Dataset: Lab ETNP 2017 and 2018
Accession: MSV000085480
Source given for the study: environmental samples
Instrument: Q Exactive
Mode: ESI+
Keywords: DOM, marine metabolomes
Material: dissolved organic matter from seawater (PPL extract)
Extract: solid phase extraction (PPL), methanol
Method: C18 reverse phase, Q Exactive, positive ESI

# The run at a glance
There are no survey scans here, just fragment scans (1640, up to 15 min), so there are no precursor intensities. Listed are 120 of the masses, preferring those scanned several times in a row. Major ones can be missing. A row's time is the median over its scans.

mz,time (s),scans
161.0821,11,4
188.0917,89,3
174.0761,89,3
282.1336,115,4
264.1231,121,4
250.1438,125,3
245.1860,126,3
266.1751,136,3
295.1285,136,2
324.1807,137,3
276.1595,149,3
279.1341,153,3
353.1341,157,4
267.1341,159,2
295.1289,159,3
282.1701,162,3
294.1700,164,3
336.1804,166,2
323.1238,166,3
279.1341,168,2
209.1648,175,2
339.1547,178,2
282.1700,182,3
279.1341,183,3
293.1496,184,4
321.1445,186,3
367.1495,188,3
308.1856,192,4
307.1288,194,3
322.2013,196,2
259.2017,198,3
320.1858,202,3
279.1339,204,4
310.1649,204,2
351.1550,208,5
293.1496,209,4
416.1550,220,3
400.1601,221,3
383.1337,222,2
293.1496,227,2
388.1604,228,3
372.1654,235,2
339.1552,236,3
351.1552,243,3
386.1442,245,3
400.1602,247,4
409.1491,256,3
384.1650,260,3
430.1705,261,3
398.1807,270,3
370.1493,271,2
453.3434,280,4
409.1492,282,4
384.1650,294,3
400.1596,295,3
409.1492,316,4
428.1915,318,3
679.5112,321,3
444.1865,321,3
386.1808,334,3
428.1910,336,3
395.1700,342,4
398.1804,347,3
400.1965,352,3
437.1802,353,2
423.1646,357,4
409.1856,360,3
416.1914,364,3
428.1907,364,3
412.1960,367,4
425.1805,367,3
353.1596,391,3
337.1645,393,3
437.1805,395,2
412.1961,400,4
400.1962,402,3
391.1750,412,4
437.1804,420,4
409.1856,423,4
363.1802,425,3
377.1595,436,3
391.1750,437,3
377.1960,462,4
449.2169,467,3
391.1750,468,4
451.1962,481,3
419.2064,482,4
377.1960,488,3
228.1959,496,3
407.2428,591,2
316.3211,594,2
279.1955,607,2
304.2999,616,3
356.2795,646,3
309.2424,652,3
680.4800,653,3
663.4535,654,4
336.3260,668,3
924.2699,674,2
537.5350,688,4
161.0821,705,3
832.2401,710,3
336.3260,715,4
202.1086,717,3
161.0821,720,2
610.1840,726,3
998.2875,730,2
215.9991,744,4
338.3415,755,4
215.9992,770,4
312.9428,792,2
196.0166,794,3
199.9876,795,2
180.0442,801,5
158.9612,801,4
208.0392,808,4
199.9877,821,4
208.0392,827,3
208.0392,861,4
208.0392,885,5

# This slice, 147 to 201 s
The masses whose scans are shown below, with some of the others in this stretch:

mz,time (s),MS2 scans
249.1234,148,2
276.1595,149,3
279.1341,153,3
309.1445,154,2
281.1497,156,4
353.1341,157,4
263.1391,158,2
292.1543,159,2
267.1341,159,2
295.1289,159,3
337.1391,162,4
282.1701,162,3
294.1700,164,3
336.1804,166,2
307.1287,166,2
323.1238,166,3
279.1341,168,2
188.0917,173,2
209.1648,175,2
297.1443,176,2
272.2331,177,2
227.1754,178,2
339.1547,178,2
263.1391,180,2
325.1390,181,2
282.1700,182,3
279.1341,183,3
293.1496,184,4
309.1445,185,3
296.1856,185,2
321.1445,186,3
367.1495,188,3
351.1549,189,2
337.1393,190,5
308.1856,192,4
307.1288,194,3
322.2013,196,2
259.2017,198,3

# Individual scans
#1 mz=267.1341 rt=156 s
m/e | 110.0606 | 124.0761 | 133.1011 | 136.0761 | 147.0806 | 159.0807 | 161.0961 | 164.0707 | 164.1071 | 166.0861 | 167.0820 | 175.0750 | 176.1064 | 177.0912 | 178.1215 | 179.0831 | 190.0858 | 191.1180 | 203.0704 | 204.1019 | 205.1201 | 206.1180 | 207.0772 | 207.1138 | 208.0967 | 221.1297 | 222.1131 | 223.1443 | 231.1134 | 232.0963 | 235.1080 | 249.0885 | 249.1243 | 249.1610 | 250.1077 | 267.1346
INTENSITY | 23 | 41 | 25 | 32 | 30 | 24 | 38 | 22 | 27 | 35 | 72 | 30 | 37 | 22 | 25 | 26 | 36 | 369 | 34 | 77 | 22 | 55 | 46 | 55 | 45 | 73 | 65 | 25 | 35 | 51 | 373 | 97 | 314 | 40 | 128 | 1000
Ion C13H19N2O4+, likely [M+H]+ of C13H18N2O4; structure open. Estimated probability 0.85.
Peak formulas, by exact mass:
  267.1346 = C13H19N2O4+ (precursor)
  250.1077 = C13H16NO4+
  249.1243 = C13H17N2O3+
  235.1080 = C12H15N2O3+
  232.0963 = C13H14NO3+
  231.1134 = C13H15N2O2+
  223.1443 = C12H19N2O2+
  222.1131 = C12H16NO3+
  208.0967 = C11H14NO3+
  207.1138 = C11H15N2O2+
  207.0772 = C10H11N2O3+
  206.1180 = C12H16NO2+
  204.1019 = C12H14NO2+
  203.0704 = C12H11O3+
  191.1180 = C11H15N2O+
  190.0858 = C11H12NO2+
  177.0912 = C11H13O2+
  176.1064 = C11H14NO+
  175.0750 = C11H11O2+
  167.0820 = C8H11N2O2+
  166.0861 = C9H12NO2+
  164.1071 = C10H14NO+
  164.0707 = C9H10NO2+
  161.0961 = C11H13O+
  159.0807 = C11H11O+
  147.0806 = C10H11O+
  136.0761 = C8H10NO+
  133.1011 = C10H13+
  124.0761 = C7H10NO+
  110.0606 = C6H8NO+

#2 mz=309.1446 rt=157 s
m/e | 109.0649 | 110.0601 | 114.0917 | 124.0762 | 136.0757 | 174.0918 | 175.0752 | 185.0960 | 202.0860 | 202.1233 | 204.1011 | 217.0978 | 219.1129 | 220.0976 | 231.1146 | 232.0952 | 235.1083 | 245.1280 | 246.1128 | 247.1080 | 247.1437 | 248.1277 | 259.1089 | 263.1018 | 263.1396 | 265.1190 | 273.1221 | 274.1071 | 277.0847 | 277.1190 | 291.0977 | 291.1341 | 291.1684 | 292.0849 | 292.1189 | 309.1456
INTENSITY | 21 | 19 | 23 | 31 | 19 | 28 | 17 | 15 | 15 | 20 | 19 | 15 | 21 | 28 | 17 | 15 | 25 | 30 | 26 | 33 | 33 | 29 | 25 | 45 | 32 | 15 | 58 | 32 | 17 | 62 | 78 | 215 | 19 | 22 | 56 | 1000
Composition C15H21N2O5+; not identified further. Estimated probability 1.00.
Peak formulas, by exact mass:
  309.1456 = C15H21N2O5+ (precursor)
  292.1189 = C15H18NO5+
  291.1341 = C15H19N2O4+
  277.1190 = C14H17N2O4+
  274.1071 = C15H16NO4+
  265.1190 = C13H17N2O4+
  263.1396 = C14H19N2O3+
  263.1018 = C13H15N2O4+
  248.1277 = C14H18NO3+
  247.1437 = C14H19N2O2+
  247.1080 = C13H15N2O3+
  246.1128 = C14H16NO3+
  245.1280 = C14H17N2O2+
  235.1083 = C12H15N2O3+
  220.0976 = C12H14NO3+
  219.1129 = C12H15N2O2+
  217.0978 = C12H13N2O2+
  204.1011 = C12H14NO2+
  202.1233 = C13H16NO+
  202.0860 = C12H12NO2+
  185.0960 = C13H13O+
  175.0752 = C11H11O2+
  174.0918 = C11H12NO+
  136.0757 = C8H10NO+
  124.0762 = C7H10NO+
  114.0917 = C6H12NO+
  110.0601 = C6H8NO+
  109.0649 = C7H9O+

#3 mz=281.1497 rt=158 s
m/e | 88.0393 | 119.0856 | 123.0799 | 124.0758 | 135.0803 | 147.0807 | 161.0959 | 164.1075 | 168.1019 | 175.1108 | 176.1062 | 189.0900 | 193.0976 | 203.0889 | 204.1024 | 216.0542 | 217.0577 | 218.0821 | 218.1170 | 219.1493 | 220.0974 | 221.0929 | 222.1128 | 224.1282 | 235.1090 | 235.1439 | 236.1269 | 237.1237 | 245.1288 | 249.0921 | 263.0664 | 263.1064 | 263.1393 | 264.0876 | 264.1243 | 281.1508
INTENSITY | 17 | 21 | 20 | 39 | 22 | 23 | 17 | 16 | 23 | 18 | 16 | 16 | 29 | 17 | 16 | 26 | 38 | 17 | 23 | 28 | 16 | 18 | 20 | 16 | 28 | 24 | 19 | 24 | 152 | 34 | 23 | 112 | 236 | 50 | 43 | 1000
Composition C14H21N2O4+; not identified further. Estimated probability 0.95.
Peak formulas, by exact mass:
  281.1508 = C14H21N2O4+ (precursor)
  263.1393 = C14H19N2O3+
  245.1288 = C14H17N2O2+
  237.1237 = C12H17N2O3+
  235.1439 = C13H19N2O2+
  224.1282 = C12H18NO3+
  222.1128 = C12H16NO3+
  221.0929 = C11H13N2O3+
  220.0974 = C12H14NO3+
  219.1493 = C13H19N2O+
  218.1170 = C13H16NO2+
  218.0821 = C12H12NO3+
  204.1024 = C12H14NO2+
  193.0976 = C10H13N2O2+
  176.1062 = C11H14NO+
  168.1019 = C9H14NO2+
  164.1075 = C10H14NO+
  161.0959 = C11H13O+
  147.0807 = C10H11O+
  135.0803 = C9H11O+
  124.0758 = C7H10NO+
  123.0799 = C8H11O+
  119.0856 = C9H11+
  88.0393 = C3H6NO2+

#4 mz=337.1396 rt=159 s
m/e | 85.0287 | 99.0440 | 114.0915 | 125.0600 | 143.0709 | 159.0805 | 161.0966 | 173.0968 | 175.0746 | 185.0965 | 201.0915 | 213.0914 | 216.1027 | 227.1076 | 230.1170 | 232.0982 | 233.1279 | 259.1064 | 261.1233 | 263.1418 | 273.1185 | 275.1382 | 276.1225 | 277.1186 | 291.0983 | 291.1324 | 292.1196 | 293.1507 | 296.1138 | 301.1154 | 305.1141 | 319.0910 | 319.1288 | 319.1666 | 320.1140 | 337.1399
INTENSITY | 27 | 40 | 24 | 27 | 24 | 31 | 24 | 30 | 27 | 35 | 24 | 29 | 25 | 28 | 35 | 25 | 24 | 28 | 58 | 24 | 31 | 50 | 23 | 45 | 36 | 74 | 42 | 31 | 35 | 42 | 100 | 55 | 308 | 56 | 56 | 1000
Composition C16H21N2O6+; not identified further. Estimated probability 0.99.
Peak formulas, by exact mass:
  337.1399 = C16H21N2O6+ (precursor)
  319.1288 = C16H19N2O5+
  305.1141 = C15H17N2O5+
  296.1138 = C14H18NO6+
  293.1507 = C15H21N2O4+
  291.0983 = C14H15N2O5+
  277.1186 = C14H17N2O4+
  276.1225 = C15H18NO4+
  275.1382 = C15H19N2O3+
  261.1233 = C14H17N2O3+
  233.1279 = C13H17N2O2+
  230.1170 = C14H16NO2+
  227.1076 = C15H15O2+
  216.1027 = C13H14NO2+
  213.0914 = C14H13O2+
  201.0915 = C13H13O2+
  185.0965 = C13H13O+
  175.0746 = C11H11O2+
  173.0968 = C12H13O+
  161.0966 = C11H13O+
  159.0805 = C11H11O+
  143.0709 = C7H11O3+
  125.0600 = C7H9O2+
  114.0915 = C6H12NO+
  99.0440 = C5H7O2+
  85.0287 = C4H5O2+

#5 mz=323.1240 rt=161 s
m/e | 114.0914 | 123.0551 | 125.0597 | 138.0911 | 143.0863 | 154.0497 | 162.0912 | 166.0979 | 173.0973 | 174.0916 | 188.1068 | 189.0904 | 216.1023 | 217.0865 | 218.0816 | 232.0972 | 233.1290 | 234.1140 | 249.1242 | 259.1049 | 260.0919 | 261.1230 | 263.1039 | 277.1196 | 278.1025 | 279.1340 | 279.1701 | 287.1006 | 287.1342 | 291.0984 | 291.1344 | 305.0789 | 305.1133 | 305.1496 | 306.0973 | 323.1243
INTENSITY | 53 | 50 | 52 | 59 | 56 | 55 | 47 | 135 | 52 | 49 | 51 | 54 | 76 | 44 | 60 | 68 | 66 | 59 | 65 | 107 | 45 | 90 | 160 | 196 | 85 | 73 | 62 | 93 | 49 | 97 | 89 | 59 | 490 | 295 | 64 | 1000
Composition C15H19N2O6+; not identified further. Estimated probability 0.99.
Peak formulas, by exact mass:
  323.1243 = C15H19N2O6+ (precursor)
  306.0973 = C15H16NO6+
  305.1133 = C15H17N2O5+
  291.0984 = C14H15N2O5+
  279.1340 = C14H19N2O4+
  278.1025 = C14H16NO5+
  261.1230 = C14H17N2O3+
  260.0919 = C14H14NO4+
  259.1049 = C11H17NO6+•
  249.1242 = C13H17N2O3+
  233.1290 = C13H17N2O2+
  232.0972 = C13H14NO3+
  218.0816 = C12H12NO3+
  217.0865 = C13H13O3+
  216.1023 = C13H14NO2+
  189.0904 = C12H13O2+
  188.1068 = C12H14NO+
  174.0916 = C11H12NO+
  166.0979 = C10H14O2+•
  162.0912 = C10H12NO+
  154.0497 = C7H8NO3+
  143.0863 = C11H11+
  138.0911 = C8H12NO+
  125.0597 = C7H9O2+
  123.0551 = C6H7N2O+
  114.0914 = C6H12NO+

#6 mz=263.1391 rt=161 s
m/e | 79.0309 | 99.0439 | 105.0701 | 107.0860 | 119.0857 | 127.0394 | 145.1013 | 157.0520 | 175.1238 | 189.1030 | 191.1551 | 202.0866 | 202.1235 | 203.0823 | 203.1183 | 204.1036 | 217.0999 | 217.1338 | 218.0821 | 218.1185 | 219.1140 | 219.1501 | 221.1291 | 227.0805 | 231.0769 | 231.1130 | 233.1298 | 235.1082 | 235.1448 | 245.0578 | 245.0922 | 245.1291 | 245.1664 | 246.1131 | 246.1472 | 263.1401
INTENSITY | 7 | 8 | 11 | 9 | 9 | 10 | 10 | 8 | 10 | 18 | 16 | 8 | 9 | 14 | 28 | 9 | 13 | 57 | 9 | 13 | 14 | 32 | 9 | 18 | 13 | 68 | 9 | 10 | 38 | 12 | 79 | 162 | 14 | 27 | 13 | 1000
Composition C14H19N2O3+; not identified further. Estimated probability 0.97.
Peak formulas, by exact mass:
  263.1401 = C14H19N2O3+ (precursor)
  246.1131 = C14H16NO3+
  245.1291 = C14H17N2O2+
  235.1448 = C13H19N2O2+
  235.1082 = C12H15N2O3+
  231.1130 = C13H15N2O2+
  221.1291 = C12H17N2O2+
  219.1501 = C13H19N2O+
  218.1185 = C13H16NO2+
  218.0821 = C12H12NO3+
  217.1338 = C13H17N2O+
  203.1183 = C12H15N2O+
  203.0823 = C11H11N2O2+
  202.1235 = C13H16NO+
  202.0866 = C12H12NO2+
  191.1551 = C12H19N2+
  189.1030 = C11H13N2O+
  175.1238 = C11H15N2+
  145.1013 = C11H13+
  127.0394 = C6H7O3+
  119.0857 = C9H11+
  107.0860 = C8H11+
  105.0701 = C8H9+
  99.0439 = C5H7O2+

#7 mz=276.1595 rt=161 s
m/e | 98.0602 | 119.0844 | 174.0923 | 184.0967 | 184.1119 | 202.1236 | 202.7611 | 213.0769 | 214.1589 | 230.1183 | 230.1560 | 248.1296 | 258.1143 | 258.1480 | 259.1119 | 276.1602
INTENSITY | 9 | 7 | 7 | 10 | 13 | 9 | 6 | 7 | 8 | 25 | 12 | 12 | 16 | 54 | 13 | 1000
Composition C16H22NO3+; not identified further. Estimated probability 1.00.
Structure candidates for C16H21NO3 [M+H]+, most likely first:
  Annotine, CC12CC34C5CCCN3CC=CC4(O)C1CC5OC2=O 0.11
  O=C1CC2=C(CCCN3CCC4=CCC(O)CC423)CO1 0.08
  Annotinine, CC1CC23C4CCCN2CC2OC2C13C1CC4OC1=O 0.05
  other 0.76
Peak formulas, by exact mass:
  276.1602 = C16H22NO3+ (precursor)
  258.1480 = C16H20NO2+
  230.1183 = C14H16NO2+
  214.1589 = C15H20N+
  202.1236 = C13H16NO+
  184.1119 = C13H14N+
  184.0967 = C9H14NO3+
  174.0923 = C11H12NO+
  98.0602 = C5H8NO+

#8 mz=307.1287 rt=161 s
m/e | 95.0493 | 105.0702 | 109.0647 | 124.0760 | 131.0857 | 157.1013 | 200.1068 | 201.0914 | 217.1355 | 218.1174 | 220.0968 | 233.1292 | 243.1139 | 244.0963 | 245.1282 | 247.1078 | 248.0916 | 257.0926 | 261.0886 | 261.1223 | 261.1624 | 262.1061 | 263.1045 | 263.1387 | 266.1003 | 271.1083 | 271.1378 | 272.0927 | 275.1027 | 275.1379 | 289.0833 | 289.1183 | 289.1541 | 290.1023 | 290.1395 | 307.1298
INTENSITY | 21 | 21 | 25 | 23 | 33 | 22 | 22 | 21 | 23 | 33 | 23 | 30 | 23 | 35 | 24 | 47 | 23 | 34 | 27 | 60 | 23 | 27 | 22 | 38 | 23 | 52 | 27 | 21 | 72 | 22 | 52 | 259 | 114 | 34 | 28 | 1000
Composition C15H19N2O5+; not identified further. Estimated probability 1.00.
Peak formulas, by exact mass:
  307.1298 = C15H19N2O5+ (precursor)
  290.1023 = C15H16NO5+
  289.1183 = C15H17N2O4+
  275.1027 = C14H15N2O4+
  272.0927 = C15H14NO4+
  271.1083 = C15H15N2O3+
  263.1387 = C14H19N2O3+
  257.0926 = C14H13N2O3+
  248.0916 = C13H14NO4+
  247.1078 = C13H15N2O3+
  245.1282 = C14H17N2O2+
  244.0963 = C14H14NO3+
  243.1139 = C14H15N2O2+
  233.1292 = C13H17N2O2+
  220.0968 = C12H14NO3+
  218.1174 = C13H16NO2+
  201.0914 = C13H13O2+
  200.1068 = C13H14NO+
  157.1013 = C12H13+
  131.0857 = C10H11+
  124.0760 = C7H10NO+
  109.0647 = C7H9O+
  105.0702 = C8H9+
  95.0493 = C6H7O+

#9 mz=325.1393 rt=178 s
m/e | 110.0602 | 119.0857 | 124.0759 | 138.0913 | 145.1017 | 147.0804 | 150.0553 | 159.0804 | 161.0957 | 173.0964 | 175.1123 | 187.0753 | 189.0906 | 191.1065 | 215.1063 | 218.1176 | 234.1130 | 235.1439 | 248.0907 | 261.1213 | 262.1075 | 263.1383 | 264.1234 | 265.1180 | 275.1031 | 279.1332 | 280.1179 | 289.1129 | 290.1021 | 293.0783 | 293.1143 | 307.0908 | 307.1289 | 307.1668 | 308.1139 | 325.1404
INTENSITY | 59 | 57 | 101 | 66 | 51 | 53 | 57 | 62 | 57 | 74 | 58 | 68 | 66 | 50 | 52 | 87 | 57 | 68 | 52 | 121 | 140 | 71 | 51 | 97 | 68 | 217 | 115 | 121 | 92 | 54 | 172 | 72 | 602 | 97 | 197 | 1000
Composition C15H21N2O6+; not identified further. Estimated probability 0.99.
Peak formulas, by exact mass:
  325.1404 = C15H21N2O6+ (precursor)
  308.1139 = C15H18NO6+
  307.1289 = C15H19N2O5+
  293.1143 = C14H17N2O5+
  290.1021 = C15H16NO5+
  280.1179 = C14H18NO5+
  279.1332 = C14H19N2O4+
  275.1031 = C14H15N2O4+
  265.1180 = C13H17N2O4+
  264.1234 = C14H18NO4+
  263.1383 = C14H19N2O3+
  262.1075 = C14H16NO4+
  235.1439 = C13H19N2O2+
  234.1130 = C13H16NO3+
  218.1176 = C13H16NO2+
  215.1063 = C14H15O2+
  191.1065 = C12H15O2+
  189.0906 = C12H13O2+
  187.0753 = C12H11O2+
  175.1123 = C12H15O+
  173.0964 = C12H13O+
  161.0957 = C11H13O+
  159.0804 = C11H11O+
  150.0553 = C8H8NO2+
  147.0804 = C10H11O+
  145.1017 = C11H13+
  138.0913 = C8H12NO+
  124.0759 = C7H10NO+
  119.0857 = C9H11+
  110.0602 = C6H8NO+

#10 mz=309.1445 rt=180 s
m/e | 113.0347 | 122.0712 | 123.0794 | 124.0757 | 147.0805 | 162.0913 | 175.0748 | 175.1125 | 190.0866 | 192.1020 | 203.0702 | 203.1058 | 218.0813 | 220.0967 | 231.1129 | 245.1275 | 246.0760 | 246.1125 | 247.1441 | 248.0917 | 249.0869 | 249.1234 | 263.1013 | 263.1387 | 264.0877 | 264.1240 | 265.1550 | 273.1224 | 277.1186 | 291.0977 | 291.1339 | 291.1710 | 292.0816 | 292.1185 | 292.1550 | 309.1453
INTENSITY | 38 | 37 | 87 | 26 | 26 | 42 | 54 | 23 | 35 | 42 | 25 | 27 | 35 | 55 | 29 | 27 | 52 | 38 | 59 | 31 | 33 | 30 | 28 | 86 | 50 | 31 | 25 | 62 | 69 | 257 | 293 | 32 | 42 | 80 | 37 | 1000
Composition C15H21N2O5+; not identified further. Estimated probability 0.99.
Peak formulas, by exact mass:
  309.1453 = C15H21N2O5+ (precursor)
  292.1185 = C15H18NO5+
  291.1339 = C15H19N2O4+
  277.1186 = C14H17N2O4+
  265.1550 = C14H21N2O3+
  264.1240 = C14H18NO4+
  264.0877 = C13H14NO5+
  263.1387 = C14H19N2O3+
  249.1234 = C13H17N2O3+
  249.0869 = C12H13N2O4+
  248.0917 = C13H14NO4+
  247.1441 = C14H19N2O2+
  246.1125 = C14H16NO3+
  246.0760 = C13H12NO4+
  231.1129 = C13H15N2O2+
  220.0967 = C12H14NO3+
  218.0813 = C12H12NO3+
  203.1058 = C13H15O2+
  203.0702 = C12H11O3+
  192.1020 = C11H14NO2+
  190.0866 = C11H12NO2+
  175.1125 = C12H15O+
  175.0748 = C11H11O2+
  162.0913 = C10H12NO+
  147.0805 = C10H11O+
  124.0757 = C7H10NO+
  113.0347 = C4H5N2O2+

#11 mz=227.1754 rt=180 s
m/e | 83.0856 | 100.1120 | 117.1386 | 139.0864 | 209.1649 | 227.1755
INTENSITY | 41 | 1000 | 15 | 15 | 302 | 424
Composition C12H23N2O2+; not identified further. Estimated probability 1.00.
Peak formulas, by exact mass:
  227.1755 = C12H23N2O2+ (precursor)
  209.1649 = C12H21N2O+
  100.1120 = C6H14N+
  83.0856 = C6H11+

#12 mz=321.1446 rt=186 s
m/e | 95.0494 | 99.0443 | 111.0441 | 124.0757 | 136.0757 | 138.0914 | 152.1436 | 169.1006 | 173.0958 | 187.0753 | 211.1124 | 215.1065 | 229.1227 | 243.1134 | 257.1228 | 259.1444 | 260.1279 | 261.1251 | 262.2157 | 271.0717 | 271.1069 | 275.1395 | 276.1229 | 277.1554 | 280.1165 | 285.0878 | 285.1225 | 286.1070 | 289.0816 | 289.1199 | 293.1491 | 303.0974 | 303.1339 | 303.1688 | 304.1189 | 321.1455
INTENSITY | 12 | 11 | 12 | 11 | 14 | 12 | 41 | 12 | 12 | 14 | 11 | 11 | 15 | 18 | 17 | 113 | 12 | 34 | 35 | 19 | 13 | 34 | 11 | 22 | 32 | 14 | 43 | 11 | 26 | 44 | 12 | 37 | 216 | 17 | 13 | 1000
Composition C16H21N2O5+; not identified further. Estimated probability 1.00.
Peak formulas, by exact mass:
  321.1455 = C16H21N2O5+ (precursor)
  304.1189 = C16H18NO5+
  303.1339 = C16H19N2O4+
  293.1491 = C15H21N2O4+
  286.1070 = C16H16NO4+
  277.1554 = C15H21N2O3+
  276.1229 = C15H18NO4+
  275.1395 = C15H19N2O3+
  271.1069 = C15H15N2O3+
  260.1279 = C15H18NO3+
  259.1444 = C15H19N2O2+
  243.1134 = C14H15N2O2+
  229.1227 = C15H17O2+
  215.1065 = C14H15O2+
  211.1124 = C15H15O+
  187.0753 = C12H11O2+
  173.0958 = C12H13O+
  169.1006 = C13H13+
  152.1436 = C10H18N+
  138.0914 = C8H12NO+
  136.0757 = C8H10NO+
  124.0757 = C7H10NO+
  111.0441 = C6H7O2+
  99.0443 = C5H7O2+
  95.0494 = C6H7O+

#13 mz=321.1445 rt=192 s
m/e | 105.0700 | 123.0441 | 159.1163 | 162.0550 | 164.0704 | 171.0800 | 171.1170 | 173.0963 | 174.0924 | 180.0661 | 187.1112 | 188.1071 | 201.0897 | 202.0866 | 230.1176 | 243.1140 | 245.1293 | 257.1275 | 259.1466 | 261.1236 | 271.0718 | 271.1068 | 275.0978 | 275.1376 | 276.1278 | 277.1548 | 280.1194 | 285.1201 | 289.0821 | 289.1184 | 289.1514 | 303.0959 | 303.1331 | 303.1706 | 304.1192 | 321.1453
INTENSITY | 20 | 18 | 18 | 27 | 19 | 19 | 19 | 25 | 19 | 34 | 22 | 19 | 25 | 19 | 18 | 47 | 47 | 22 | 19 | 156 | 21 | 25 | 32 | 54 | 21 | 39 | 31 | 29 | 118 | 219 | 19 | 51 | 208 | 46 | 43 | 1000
Composition C16H21N2O5+; not identified further. Estimated probability 0.96.
Peak formulas, by exact mass:
  321.1453 = C16H21N2O5+ (precursor)
  303.1331 = C16H19N2O4+
  289.1184 = C15H17N2O4+
  277.1548 = C15H21N2O3+
  261.1236 = C14H17N2O3+
  245.1293 = C14H17N2O2+
  230.1176 = C14H16NO2+
  202.0866 = C12H12NO2+
  188.1071 = C12H14NO+
  187.1112 = C13H15O+
  180.0661 = C9H10NO3+
  173.0963 = C12H13O+
  171.1170 = C13H15+
  171.0800 = C12H11O+
  164.0704 = C9H10NO2+
  162.0550 = C9H8NO2+
  159.1163 = C12H15+
  123.0441 = C7H7O2+
  105.0700 = C8H9+

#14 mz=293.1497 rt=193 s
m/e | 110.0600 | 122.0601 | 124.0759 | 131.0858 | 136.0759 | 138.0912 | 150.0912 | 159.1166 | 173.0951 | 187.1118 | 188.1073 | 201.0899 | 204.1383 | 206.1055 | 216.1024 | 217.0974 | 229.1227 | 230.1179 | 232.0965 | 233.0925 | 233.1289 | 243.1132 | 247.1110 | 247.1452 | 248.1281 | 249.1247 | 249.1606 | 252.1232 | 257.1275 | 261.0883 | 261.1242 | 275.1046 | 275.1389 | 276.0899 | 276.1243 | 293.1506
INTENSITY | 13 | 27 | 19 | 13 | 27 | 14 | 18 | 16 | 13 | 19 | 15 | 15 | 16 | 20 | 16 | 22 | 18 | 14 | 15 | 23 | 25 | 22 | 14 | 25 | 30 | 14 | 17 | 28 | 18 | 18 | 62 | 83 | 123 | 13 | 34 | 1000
Composition C15H21N2O4+; not identified further. Estimated probability 0.99.
Peak formulas, by exact mass:
  293.1506 = C15H21N2O4+ (precursor)
  275.1389 = C15H19N2O3+
  261.1242 = C14H17N2O3+
  252.1232 = C13H18NO4+
  249.1606 = C14H21N2O2+
  248.1281 = C14H18NO3+
  243.1132 = C14H15N2O2+
  233.1289 = C13H17N2O2+
  233.0925 = C12H13N2O3+
  232.0965 = C13H14NO3+
  230.1179 = C14H16NO2+
  217.0974 = C12H13N2O2+
  216.1024 = C13H14NO2+
  206.1055 = C11H14N2O2+•
  204.1383 = C13H18NO+
  188.1073 = C12H14NO+
  187.1118 = C13H15O+
  159.1166 = C12H15+
  150.0912 = C9H12NO+
  138.0912 = C8H12NO+
  136.0759 = C8H10NO+
  131.0858 = C10H11+
  124.0759 = C7H10NO+
  122.0601 = C7H8NO+
  110.0600 = C6H8NO+

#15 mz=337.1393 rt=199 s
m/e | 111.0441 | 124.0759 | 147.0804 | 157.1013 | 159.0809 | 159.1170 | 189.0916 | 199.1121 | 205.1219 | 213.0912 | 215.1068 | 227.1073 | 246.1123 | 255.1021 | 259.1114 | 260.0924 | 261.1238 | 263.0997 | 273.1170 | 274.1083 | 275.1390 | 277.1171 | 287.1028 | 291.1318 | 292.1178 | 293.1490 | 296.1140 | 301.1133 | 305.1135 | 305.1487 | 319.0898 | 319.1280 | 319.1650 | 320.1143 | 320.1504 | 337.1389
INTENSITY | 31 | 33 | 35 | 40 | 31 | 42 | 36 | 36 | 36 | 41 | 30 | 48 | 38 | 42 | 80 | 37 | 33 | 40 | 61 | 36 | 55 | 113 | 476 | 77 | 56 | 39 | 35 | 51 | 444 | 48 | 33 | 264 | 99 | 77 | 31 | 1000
Composition C16H21N2O6+; not identified further. Estimated probability 0.95.
Peak formulas, by exact mass:
  337.1389 = C16H21N2O6+ (precursor)
  305.1135 = C15H17N2O5+
  293.1490 = C15H21N2O4+
  292.1178 = C15H18NO5+
  287.1028 = C15H15N2O4+
  275.1390 = C15H19N2O3+
  274.1083 = C15H16NO4+
  261.1238 = C14H17N2O3+
  260.0924 = C14H14NO4+
  246.1123 = C14H16NO3+
  227.1073 = C15H15O2+
  215.1068 = C14H15O2+
  213.0912 = C14H13O2+
  205.1219 = C13H17O2+
  199.1121 = C14H15O+
  189.0916 = C12H13O2+
  159.1170 = C12H15+
  159.0809 = C11H11O+
  157.1013 = C12H13+
  147.0804 = C10H11O+
  124.0759 = C7H10NO+
  111.0441 = C6H7O2+

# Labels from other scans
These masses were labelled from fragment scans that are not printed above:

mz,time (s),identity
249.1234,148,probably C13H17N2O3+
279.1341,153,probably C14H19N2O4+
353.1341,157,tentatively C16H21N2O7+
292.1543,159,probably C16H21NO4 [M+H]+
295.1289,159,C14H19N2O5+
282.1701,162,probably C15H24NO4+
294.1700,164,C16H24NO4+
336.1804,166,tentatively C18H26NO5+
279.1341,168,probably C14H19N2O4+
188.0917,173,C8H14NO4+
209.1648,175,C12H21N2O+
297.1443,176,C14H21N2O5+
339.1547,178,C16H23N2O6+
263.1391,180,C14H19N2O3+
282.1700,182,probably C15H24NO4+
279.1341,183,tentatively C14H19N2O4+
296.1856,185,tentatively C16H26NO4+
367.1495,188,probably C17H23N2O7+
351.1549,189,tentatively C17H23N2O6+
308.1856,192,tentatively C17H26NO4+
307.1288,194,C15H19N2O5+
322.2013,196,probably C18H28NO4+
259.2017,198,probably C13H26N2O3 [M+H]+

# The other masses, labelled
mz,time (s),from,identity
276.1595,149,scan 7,C16H22NO3+
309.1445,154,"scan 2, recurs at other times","C15H21N2O5+ (perhaps background, or a peak's tail)"
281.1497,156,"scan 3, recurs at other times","C14H21N2O4+ (perhaps background, or a peak's tail)"
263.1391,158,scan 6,C14H19N2O3+
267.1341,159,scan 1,probably C13H18N2O4 [M+H]+
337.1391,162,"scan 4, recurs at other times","C16H21N2O6+ (perhaps background, or a peak's tail)"
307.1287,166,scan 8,C15H19N2O5+
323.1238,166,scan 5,C15H19N2O6+
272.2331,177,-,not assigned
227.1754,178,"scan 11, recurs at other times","C12H23N2O2+ (perhaps background, or a peak's tail)"
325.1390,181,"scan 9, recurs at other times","C15H21N2O6+ (perhaps background, or a peak's tail)"
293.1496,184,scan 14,C15H21N2O4+
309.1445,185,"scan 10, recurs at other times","C15H21N2O5+ (perhaps background, or a peak's tail)"
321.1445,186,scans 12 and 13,C16H21N2O5+
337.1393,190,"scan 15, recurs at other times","C16H21N2O6+ (perhaps background, or a peak's tail)"